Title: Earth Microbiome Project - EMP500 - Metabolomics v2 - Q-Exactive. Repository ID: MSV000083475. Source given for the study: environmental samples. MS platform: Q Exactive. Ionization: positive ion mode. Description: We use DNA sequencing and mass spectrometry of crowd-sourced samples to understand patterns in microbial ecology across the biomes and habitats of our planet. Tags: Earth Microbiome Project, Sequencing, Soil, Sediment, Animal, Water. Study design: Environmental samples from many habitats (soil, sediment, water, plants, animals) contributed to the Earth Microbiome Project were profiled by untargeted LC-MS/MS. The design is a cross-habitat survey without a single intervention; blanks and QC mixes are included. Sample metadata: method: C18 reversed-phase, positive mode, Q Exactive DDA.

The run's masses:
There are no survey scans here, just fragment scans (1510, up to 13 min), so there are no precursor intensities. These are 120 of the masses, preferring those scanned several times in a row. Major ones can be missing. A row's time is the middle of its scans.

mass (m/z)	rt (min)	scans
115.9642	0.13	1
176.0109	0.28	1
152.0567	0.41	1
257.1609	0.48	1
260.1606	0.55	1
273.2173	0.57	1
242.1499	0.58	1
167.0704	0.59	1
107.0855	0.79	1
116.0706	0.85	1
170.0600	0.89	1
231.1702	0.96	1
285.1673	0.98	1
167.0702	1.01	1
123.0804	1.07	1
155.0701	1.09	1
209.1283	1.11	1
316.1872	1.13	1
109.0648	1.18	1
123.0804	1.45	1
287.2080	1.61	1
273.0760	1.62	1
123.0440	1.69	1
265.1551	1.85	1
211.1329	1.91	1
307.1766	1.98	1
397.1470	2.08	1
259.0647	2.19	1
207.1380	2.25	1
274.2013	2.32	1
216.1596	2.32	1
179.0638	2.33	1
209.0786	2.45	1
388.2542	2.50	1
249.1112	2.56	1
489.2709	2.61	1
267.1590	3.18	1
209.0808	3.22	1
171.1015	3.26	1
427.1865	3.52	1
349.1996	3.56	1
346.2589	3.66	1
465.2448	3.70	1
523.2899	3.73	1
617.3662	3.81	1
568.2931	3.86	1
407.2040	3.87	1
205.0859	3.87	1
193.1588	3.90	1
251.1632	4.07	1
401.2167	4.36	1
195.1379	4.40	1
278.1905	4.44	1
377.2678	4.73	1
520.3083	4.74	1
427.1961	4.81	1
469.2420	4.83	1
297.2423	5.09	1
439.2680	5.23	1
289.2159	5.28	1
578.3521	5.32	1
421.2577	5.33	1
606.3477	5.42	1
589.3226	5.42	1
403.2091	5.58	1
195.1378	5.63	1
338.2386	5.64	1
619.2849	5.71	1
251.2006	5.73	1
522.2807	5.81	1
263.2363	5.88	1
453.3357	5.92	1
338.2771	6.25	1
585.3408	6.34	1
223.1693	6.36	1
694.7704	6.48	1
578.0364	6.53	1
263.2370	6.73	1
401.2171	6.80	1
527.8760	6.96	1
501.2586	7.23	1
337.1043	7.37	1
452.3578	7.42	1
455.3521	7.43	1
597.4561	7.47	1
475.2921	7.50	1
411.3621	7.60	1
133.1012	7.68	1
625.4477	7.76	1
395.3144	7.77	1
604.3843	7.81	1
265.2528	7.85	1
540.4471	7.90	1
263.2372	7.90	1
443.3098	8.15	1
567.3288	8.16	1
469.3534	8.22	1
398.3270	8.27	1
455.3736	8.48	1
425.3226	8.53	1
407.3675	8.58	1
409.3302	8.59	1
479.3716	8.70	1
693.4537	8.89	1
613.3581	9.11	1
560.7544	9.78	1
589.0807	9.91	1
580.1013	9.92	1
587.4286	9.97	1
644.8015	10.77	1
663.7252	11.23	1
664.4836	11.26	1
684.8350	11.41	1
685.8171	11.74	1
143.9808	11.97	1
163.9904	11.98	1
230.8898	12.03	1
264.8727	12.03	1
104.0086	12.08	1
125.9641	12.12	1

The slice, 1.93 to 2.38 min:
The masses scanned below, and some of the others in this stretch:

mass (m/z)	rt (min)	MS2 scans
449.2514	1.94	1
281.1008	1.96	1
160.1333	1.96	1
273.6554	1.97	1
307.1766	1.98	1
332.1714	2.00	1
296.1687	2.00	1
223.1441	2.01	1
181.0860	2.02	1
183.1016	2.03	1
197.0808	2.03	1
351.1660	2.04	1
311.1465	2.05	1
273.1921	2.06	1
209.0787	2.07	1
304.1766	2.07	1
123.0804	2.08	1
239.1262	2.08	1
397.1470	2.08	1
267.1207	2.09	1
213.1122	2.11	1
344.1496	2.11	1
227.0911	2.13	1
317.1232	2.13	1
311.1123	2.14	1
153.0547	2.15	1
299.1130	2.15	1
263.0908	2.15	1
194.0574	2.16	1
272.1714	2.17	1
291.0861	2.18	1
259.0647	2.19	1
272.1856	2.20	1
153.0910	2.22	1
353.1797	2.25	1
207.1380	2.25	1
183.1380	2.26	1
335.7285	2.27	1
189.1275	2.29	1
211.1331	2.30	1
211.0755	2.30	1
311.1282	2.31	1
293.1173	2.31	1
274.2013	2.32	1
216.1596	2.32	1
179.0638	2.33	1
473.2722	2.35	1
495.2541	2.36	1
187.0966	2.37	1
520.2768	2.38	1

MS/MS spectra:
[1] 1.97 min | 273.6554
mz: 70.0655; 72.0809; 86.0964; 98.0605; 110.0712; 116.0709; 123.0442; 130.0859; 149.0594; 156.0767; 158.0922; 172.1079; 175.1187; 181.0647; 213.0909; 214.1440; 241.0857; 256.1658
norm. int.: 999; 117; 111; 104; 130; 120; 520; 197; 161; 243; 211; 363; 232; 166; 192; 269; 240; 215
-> Low-mass fragments fit 72.0809 C4H10N+, 70.0655 C4H8N+. Often a marker: 70.0655 (proline immonium); isomers are possible. Formula: undetermined. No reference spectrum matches.

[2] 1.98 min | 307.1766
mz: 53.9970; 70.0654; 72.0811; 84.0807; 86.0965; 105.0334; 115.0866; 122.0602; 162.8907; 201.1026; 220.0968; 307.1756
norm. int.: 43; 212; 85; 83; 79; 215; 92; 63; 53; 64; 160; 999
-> Best ion formula, uncertain: C15H23N4O3+. Confidence 0.71.
Peak assignments:
- 53.9970 = C2NO+
- 70.0654 = C4H8N+
- 72.0811 = C4H10N+
- 84.0807 = C5H10N+
- 86.0965 = C5H12N+
- 105.0334 = C7H5O+
- 115.0866 = C5H11N2O+
- 122.0602 = C7H8NO+
- 201.1026 = C12H13N2O+
- 220.0968 = C12H14NO3+
- 307.1756 = C15H23N4O3+ precursor

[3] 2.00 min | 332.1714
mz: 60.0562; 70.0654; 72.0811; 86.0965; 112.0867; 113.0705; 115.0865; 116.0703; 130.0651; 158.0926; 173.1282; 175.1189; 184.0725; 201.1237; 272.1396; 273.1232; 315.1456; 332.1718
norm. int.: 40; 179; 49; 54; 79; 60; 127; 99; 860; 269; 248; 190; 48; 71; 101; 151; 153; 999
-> C16H22N5O3+; most likely C16H21N5O3 as [M+H]+. No structure assigned. Confidence 0.96.
Peak assignments:
- 70.0654 = C4H8N+
- 72.0811 = C4H10N+
- 86.0965 = C5H12N+
- 112.0867 = C5H10N3+
- 113.0705 = C5H9N2O+
- 115.0865 = C5H11N2O+
- 116.0703 = C5H10NO2+
- 130.0651 = C9H8N+
- 158.0926 = C6H12N3O2+
- 173.1282 = C8H17N2O2+
- 175.1189 = C6H15N4O2+
- 201.1237 = C9H17N2O3+
- 272.1396 = C15H18N3O2+
- 273.1232 = C15H17N2O3+
- 315.1456 = C16H19N4O3+
- 332.1718 = C16H22N5O3+ precursor
Structure candidates for C16H21N5O3 [M+H]+, most likely first:
- N=C(N)NCCCC(NC(=O)Cc1c[nH]c2ccccc12)C(=O)O (in silico) 0.22
- something else 0.78

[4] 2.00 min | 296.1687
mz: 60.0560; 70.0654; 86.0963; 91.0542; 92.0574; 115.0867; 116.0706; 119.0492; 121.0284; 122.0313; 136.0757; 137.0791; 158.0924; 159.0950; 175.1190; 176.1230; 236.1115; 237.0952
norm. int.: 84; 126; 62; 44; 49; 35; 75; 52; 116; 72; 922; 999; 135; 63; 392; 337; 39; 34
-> Composition C15H23N2O4+; not identified further. The selected precursor is its M+1 isotope peak.

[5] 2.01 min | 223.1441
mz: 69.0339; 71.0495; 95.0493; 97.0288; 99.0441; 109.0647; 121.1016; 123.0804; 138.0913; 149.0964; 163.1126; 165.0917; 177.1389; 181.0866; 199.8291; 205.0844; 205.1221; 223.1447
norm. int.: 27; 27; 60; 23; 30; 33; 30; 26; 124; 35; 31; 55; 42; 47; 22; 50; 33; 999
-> Composition C12H19N2O2+; not identified further. Confidence 0.96.
Peak assignments:
- 69.0339 = C4H5O+
- 71.0495 = C4H7O+
- 95.0493 = C6H7O+
- 97.0288 = C5H5O2+
- 99.0441 = C5H7O2+
- 109.0647 = C7H9O+
- 121.1016 = C9H13+
- 123.0804 = C8H11O+
- 138.0913 = C8H12NO+
- 149.0964 = C10H13O+
- 163.1126 = C11H15O+
- 165.0917 = C10H13O2+
- 177.1389 = C11H17N2+
- 223.1447 = C12H19N2O2+ precursor

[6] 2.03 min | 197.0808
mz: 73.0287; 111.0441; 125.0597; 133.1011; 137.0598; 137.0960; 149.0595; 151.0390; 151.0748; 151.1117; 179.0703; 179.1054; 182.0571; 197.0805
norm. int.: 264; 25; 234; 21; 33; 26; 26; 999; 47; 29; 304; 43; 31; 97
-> Composition C10H13O4+; not identified further. Confidence 1.00. Class: Organooxygen compounds.
Peak assignments:
- 73.0287 = C3H5O2+
- 125.0597 = C7H9O2+
- 151.0390 = C8H7O3+
- 151.0748 = C9H11O2+
- 179.0703 = C10H11O3+
- 197.0805 = C10H13O4+ precursor

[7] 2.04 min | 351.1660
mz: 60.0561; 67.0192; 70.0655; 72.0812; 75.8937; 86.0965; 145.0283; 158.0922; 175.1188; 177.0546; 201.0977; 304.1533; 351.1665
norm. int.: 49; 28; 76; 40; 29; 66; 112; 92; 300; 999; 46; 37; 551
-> C16H23N4O5+; most likely C16H22N4O5 as [M+H]+. No structure assigned. Confidence 0.96. Class: Carboxylic acids and derivatives.
Peak assignments:
- 70.0655 = C4H8N+
- 86.0965 = C5H12N+
- 145.0283 = C9H5O2+
- 158.0922 = C6H12N3O2+
- 175.1188 = C6H15N4O2+
- 177.0546 = C10H9O3+
- 201.0977 = C7H13N4O3+
- 351.1665 = C16H23N4O5+ precursor
Structure candidates for C16H22N4O5 [M+H]+, most likely first:
- COc1cc(C=CC(=O)NC(CCCNC(=N)N)C(=O)O)ccc1O (in silico) 0.20
- COc1ccc(C=CC(=O)NC(CCCN=C(N)N)C(=O)O)cc1O 0.06
- something else 0.74

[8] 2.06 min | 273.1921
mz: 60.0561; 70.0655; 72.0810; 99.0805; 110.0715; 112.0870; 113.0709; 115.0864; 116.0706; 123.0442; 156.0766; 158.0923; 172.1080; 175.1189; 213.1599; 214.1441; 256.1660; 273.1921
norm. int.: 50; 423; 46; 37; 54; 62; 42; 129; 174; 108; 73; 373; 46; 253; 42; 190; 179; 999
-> C12H25N4O3+; most likely C12H24N4O3 as [M+H]+. No structure assigned. Confidence 0.96.
Peak assignments:
- 70.0655 = C4H8N+
- 72.0810 = C4H10N+
- 99.0805 = C6H11O+
- 110.0715 = C5H8N3+
- 112.0870 = C5H10N3+
- 113.0709 = C5H9N2O+
- 115.0864 = C5H11N2O+
- 116.0706 = C5H10NO2+
- 123.0442 = C7H7O2+
- 156.0766 = C6H10N3O2+
- 158.0923 = C6H12N3O2+
- 172.1080 = C7H14N3O2+
- 175.1189 = C6H15N4O2+
- 213.1599 = C11H21N2O2+
- 214.1441 = C11H20NO3+
- 256.1660 = C12H22N3O3+
- 273.1921 = C12H25N4O3+ precursor

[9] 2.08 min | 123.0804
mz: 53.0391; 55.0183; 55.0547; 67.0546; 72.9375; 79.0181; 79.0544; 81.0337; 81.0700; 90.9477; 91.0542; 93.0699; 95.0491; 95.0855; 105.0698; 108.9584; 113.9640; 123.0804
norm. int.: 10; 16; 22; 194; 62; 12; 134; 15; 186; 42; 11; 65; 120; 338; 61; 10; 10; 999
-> Composition C8H11O+; not identified further. Confidence 1.00.
Peak assignments:
- 55.0183 = C3H3O+
- 55.0547 = C4H7+
- 67.0546 = C5H7+
- 79.0544 = C6H7+
- 81.0337 = C5H5O+
- 81.0700 = C6H9+
- 93.0699 = C7H9+
- 95.0491 = C6H7O+
- 95.0855 = C7H11+
- 105.0698 = C8H9+
- 123.0804 = C8H11O+ precursor

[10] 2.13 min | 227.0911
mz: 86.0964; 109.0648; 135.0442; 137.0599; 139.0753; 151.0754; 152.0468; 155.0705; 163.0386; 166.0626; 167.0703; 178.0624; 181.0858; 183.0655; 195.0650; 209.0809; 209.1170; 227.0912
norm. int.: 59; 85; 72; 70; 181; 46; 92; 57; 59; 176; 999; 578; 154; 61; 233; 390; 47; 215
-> Composition C11H15O5+; not identified further. Confidence 1.00.
Peak assignments:
- 109.0648 = C7H9O+
- 135.0442 = C8H7O2+
- 137.0599 = C8H9O2+
- 139.0753 = C8H11O2+
- 151.0754 = C9H11O2+
- 155.0705 = C8H11O3+
- 163.0386 = C9H7O3+
- 166.0626 = C9H10O3+•
- 167.0703 = C9H11O3+
- 178.0624 = C10H10O3+•
- 181.0858 = C10H13O3+
- 183.0655 = C9H11O4+
- 195.0650 = C10H11O4+
- 209.0809 = C11H13O4+
- 227.0912 = C11H15O5+ precursor

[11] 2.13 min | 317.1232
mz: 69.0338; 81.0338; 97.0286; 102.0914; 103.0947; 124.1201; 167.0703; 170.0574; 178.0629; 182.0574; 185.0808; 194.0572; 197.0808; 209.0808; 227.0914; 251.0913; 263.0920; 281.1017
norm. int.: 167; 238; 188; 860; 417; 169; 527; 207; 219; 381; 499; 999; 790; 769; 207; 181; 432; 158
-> C14H21O8+; most likely C14H20O8 as [M+H]+. No structure assigned. Confidence 0.94.
Peak assignments:
- 69.0338 = C4H5O+
- 81.0338 = C5H5O+
- 97.0286 = C5H5O2+
- 167.0703 = C9H11O3+
- 170.0574 = C8H10O4+•
- 178.0629 = C10H10O3+•
- 182.0574 = C9H10O4+•
- 185.0808 = C9H13O4+
- 194.0572 = C10H10O4+•
- 197.0808 = C10H13O4+
- 209.0808 = C11H13O4+
- 227.0914 = C11H15O5+
- 251.0913 = C13H15O5+
- 263.0920 = C14H15O5+
- 281.1017 = C14H17O6+

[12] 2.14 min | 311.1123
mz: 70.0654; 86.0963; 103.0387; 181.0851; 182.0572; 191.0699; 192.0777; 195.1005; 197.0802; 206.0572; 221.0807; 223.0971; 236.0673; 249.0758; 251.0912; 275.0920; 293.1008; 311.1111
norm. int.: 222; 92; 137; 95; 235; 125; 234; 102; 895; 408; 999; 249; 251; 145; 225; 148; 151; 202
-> Best formula C15H18O7 as [M+H]+; not identified further.
Peak assignments:
- 103.0387 = C4H7O3+
- 181.0851 = C10H13O3+
- 182.0572 = C9H10O4+•
- 191.0699 = C11H11O3+
- 192.0777 = C11H12O3+•
- 197.0802 = C10H13O4+
- 206.0572 = C11H10O4+•
- 221.0807 = C12H13O4+
- 223.0971 = C12H15O4+
- 236.0673 = C12H12O5+•
- 249.0758 = C13H13O5+
- 251.0912 = C13H15O5+
- 275.0920 = C15H15O5+
- 311.1111 = C15H19O7+ precursor

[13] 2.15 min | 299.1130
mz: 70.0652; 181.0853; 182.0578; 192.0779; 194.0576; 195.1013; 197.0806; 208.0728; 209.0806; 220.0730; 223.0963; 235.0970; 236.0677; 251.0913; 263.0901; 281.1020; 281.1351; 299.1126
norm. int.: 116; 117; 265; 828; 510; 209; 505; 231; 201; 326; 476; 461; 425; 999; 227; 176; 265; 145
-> Appears at about the same time as scan 11, and the two masses fit one molecule, C14H20O8, as [M+H]+ there and [M+H-H2O]+ here. That would make the ion C14H19O7+.
Peak assignments:
- 181.0853 = C10H13O3+
- 182.0578 = C9H10O4+•
- 192.0779 = C11H12O3+•
- 194.0576 = C10H10O4+•
- 195.1013 = C11H15O3+
- 197.0806 = C10H13O4+
- 208.0728 = C11H12O4+•
- 209.0806 = C11H13O4+
- 220.0730 = C12H12O4+•
- 223.0963 = C12H15O4+
- 235.0970 = C13H15O4+
- 236.0677 = C12H12O5+•
- 251.0913 = C13H15O5+
- 281.1020 = C14H17O6+
- 299.1126 = C14H19O7+ precursor

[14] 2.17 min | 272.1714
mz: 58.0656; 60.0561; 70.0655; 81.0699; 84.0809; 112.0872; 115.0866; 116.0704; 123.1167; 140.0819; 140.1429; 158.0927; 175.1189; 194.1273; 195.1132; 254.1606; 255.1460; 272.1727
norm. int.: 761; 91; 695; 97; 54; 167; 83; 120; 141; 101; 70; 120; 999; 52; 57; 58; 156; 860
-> [M+H]+ of C11H21N5O3; a weak lead is Prolylarginine, N=C(N)NCCCC(NC(=O)C1CCCN1)C(=O)O or something close to it. Confidence 0.68.
Peak assignments:
- 58.0656 = C3H8N+
- 70.0655 = C4H8N+
- 81.0699 = C6H9+
- 84.0809 = C5H10N+
- 112.0872 = C5H10N3+
- 115.0866 = C5H11N2O+
- 116.0704 = C5H10NO2+
- 140.0819 = C6H10N3O+
- 140.1429 = C9H18N+
- 158.0927 = C6H12N3O2+
- 175.1189 = C6H15N4O2+
- 195.1132 = C10H15N2O2+
- 254.1606 = C11H20N5O2+
- 255.1460 = C11H19N4O3+
- 272.1727 = C11H22N5O3+ precursor
Structure candidates for C11H21N5O3 [M+H]+, most likely first:
- Prolylarginine, N=C(N)NCCCC(NC(=O)C1CCCN1)C(=O)O 0.40
- something else 0.60

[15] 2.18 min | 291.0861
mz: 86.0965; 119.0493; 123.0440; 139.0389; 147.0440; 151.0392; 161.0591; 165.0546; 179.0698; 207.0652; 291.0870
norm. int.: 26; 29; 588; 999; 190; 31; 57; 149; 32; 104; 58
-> Neutral formula C15H14O6 ([M+H]+); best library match epicatechin, SMILES Oc1cc(O)c2c(c1)OC(c1ccc(O)c(O)c1)C(O)C2. The isomer 3`,4,4`,5,7-Pentahydroxyflavan (Oc1cc(O)c2c(c1)OC(c1ccc(O)c(O)c1)CC2O) fits about as well.
Peak assignments:
- 119.0493 = C8H7O+
- 123.0440 = C7H7O2+
- 139.0389 = C7H7O3+
- 147.0440 = C9H7O2+
- 151.0392 = C8H7O3+
- 161.0591 = C10H9O2+
- 165.0546 = C9H9O3+
- 179.0698 = C10H11O3+
- 207.0652 = C11H11O4+
- 291.0870 = C15H15O6+ precursor

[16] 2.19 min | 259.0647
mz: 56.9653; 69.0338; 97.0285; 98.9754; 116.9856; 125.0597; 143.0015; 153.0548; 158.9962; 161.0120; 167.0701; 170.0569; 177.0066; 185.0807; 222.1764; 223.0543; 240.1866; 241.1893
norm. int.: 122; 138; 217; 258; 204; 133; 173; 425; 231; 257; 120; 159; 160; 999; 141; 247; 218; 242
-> Low-mass fragments fit 153.0548 C8H9O3+, 125.0597 C7H9O2+, 97.0285 C5H5O2+, 69.0338 C4H5O+. Formula: undetermined. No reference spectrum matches.

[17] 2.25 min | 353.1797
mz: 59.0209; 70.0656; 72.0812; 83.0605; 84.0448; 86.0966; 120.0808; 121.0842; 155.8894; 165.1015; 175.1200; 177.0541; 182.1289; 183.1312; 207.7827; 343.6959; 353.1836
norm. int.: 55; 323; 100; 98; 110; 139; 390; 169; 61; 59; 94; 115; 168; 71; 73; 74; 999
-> Low-mass fragments fit 120.0808 C8H10N+, 86.0966 C5H12N+, 84.0448 C4H6NO+, 83.0605 C4H7N2+, 72.0812 C4H10N+, 70.0656 C4H8N+. Often a marker: 120.0808 (phenylalanine immonium), 86.0966 (leucine or isoleucine immonium), 84.0448 (glutamate or glutamine fragment); isomers are possible. Formula: undetermined. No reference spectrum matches.

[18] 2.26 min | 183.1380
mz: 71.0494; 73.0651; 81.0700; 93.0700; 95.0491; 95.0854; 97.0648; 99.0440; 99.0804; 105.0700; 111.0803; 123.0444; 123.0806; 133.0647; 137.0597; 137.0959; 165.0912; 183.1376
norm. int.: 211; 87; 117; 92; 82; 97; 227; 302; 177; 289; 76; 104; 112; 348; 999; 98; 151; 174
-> C11H19O2+; most likely C11H18O2 as [M+H]+. No structure assigned.

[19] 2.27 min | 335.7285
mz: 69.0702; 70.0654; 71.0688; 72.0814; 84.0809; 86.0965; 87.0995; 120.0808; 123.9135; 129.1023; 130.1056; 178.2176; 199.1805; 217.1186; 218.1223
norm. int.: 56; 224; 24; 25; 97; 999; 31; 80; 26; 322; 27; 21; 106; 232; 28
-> Low-mass fragments fit 129.1023 C6H13N2O+, 120.0808 C8H10N+, 86.0965 C5H12N+, 84.0809 C5H10N+, 70.0654 C4H8N+, 69.0702 C5H9+. Often a marker: 86.0965 (leucine or isoleucine immonium), 70.0654 (proline immonium); isomers are possible. Formula: undetermined. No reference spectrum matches.

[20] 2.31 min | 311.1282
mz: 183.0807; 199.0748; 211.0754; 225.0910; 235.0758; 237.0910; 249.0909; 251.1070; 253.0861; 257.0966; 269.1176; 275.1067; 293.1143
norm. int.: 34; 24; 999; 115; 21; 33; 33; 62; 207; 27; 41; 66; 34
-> Composition C19H19O4+; not identified further. Confidence 1.00.
Peak assignments:
- 211.0754 = C14H11O2+
- 225.0910 = C15H13O2+
- 251.1070 = C17H15O2+
- 253.0861 = C16H13O3+
- 269.1176 = C17H17O3+
- 275.1067 = C19H15O2+

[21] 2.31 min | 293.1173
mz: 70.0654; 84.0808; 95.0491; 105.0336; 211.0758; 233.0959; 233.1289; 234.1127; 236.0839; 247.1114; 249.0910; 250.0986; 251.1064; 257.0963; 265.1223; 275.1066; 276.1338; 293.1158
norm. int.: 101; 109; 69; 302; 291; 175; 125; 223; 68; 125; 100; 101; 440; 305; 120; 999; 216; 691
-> Precursor ion composition C19H17O3+; no structure assigned.
Peak assignments:
- 95.0491 = C6H7O+
- 105.0336 = C7H5O+
- 211.0758 = C14H11O2+
- 233.0959 = C17H13O+
- 247.1114 = C18H15O+
- 249.0910 = C17H13O2+
- 250.0986 = C17H14O2+•
- 251.1064 = C17H15O2+
- 257.0963 = C19H13O+
- 265.1223 = C18H17O2+
- 275.1066 = C19H15O2+
- 293.1158 = C19H17O3+ precursor

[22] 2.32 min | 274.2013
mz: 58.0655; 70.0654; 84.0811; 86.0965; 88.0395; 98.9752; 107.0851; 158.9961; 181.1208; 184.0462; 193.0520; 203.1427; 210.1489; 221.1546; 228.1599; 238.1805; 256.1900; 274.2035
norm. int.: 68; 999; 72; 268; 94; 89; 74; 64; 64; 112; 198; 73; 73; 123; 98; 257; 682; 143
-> Best ion formula, uncertain: C14H28NO4+. Confidence 0.73.
Peak assignments:
- 58.0655 = C3H8N+
- 70.0654 = C4H8N+
- 84.0811 = C5H10N+
- 86.0965 = C5H12N+
- 88.0395 = C3H6NO2+
- 107.0851 = C8H11+
- 203.1427 = C14H19O+
- 210.1489 = C12H20NO2+
- 228.1599 = C12H22NO3+
- 238.1805 = C14H24NO2+
- 256.1900 = C14H26NO3+
- 274.2035 = C14H28NO4+ precursor

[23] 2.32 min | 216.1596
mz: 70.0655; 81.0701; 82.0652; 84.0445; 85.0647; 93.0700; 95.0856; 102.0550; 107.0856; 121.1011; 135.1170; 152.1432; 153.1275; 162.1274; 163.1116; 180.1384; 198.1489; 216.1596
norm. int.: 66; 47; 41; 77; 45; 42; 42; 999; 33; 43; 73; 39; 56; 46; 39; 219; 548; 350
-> C11H22NO3+; most likely C11H21NO3 as [M+H]+. No structure assigned. Confidence 0.72.
Peak assignments:
- 70.0655 = C4H8N+
- 81.0701 = C6H9+
- 82.0652 = C5H8N+
- 84.0445 = C4H6NO+
- 85.0647 = C5H9O+
- 93.0700 = C7H9+
- 95.0856 = C7H11+
- 102.0550 = C4H8NO2+
- 121.1011 = C9H13+
- 135.1170 = C10H15+
- 153.1275 = C10H17O+
- 162.1274 = C11H16N+
- 180.1384 = C11H18NO+
- 198.1489 = C11H20NO2+
- 216.1596 = C11H22NO3+ precursor

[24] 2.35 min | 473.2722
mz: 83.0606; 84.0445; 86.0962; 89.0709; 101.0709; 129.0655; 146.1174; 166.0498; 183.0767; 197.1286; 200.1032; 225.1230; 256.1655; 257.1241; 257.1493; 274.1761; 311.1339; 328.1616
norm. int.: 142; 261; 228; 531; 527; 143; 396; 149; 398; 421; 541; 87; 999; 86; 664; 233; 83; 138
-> Best ion formula, uncertain: C20H37N6O7+. Confidence 0.54.
Peak assignments:
- 83.0606 = C4H7N2+
- 84.0445 = C4H6NO+
- 86.0962 = C5H12N+
- 89.0709 = C3H9N2O+
- 101.0709 = C4H9N2O+
- 129.0655 = C5H9N2O2+
- 146.1174 = C7H16NO2+
- 166.0498 = C8H8NO3+
- 183.0767 = C8H11N2O3+
- 197.1286 = C10H17N2O2+
- 200.1032 = C8H14N3O3+
- 225.1230 = C11H17N2O3+
- 256.1655 = C12H22N3O3+
- 257.1241 = C10H17N4O4+
- 257.1493 = C12H21N2O4+
- 274.1761 = C12H24N3O4+
- 311.1339 = C13H19N4O5+
- 328.1616 = C13H22N5O5+

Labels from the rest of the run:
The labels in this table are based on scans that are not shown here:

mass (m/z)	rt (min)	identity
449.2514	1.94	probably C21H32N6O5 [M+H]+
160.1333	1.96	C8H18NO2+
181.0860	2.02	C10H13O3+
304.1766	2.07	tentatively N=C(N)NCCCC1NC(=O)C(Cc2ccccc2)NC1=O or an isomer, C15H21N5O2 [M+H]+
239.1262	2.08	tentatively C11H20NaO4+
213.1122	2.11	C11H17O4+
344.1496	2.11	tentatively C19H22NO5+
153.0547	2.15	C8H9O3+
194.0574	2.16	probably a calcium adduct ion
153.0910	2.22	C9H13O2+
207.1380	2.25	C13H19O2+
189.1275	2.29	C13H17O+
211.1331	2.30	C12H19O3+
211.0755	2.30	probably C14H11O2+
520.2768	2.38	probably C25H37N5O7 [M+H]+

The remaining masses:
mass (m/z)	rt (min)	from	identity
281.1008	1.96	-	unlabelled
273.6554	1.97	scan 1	unlabelled
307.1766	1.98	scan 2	tentatively C15H23N4O3+
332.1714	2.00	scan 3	probably C16H21N5O3 [M+H]+
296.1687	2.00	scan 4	perhaps an isotope peak of C15H23N2O4+
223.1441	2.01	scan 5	C12H19N2O2+
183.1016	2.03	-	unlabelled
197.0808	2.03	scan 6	C10H13O4+
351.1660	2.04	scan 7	probably C16H22N4O5 [M+H]+
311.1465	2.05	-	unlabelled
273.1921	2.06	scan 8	probably C12H24N4O3 [M+H]+
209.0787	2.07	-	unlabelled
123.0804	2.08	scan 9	C8H11O+
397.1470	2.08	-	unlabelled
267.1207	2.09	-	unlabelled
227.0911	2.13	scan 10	C11H15O5+
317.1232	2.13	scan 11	probably C14H20O8 [M+H]+
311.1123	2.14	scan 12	probably C15H18O7 [M+H]+
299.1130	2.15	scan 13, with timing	probably [M+H-H2O]+ of the molecule that gives 317.1232 (C14H20O8)
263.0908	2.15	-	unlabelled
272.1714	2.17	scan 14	tentatively Prolylarginine or an isomer, C11H21N5O3 [M+H]+
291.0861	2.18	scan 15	putatively epicatechin or an isomer, C15H14O6 [M+H]+
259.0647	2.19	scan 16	unlabelled
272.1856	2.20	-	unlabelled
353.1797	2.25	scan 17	unlabelled
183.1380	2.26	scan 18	probably C11H18O2 [M+H]+
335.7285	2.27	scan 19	unlabelled
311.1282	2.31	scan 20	C19H19O4+
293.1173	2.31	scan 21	C19H17O3+
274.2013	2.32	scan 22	tentatively C14H28NO4+
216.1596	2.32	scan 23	probably C11H21NO3 [M+H]+
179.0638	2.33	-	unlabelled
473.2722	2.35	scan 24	tentatively C20H37N6O7+
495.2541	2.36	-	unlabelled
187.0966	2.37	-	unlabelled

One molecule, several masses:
- At 2.13 min, 2 masses probably come from one molecule, C14H20O8: 317.1232 [M+H]+ and 299.1130 [M+H-H2O]+.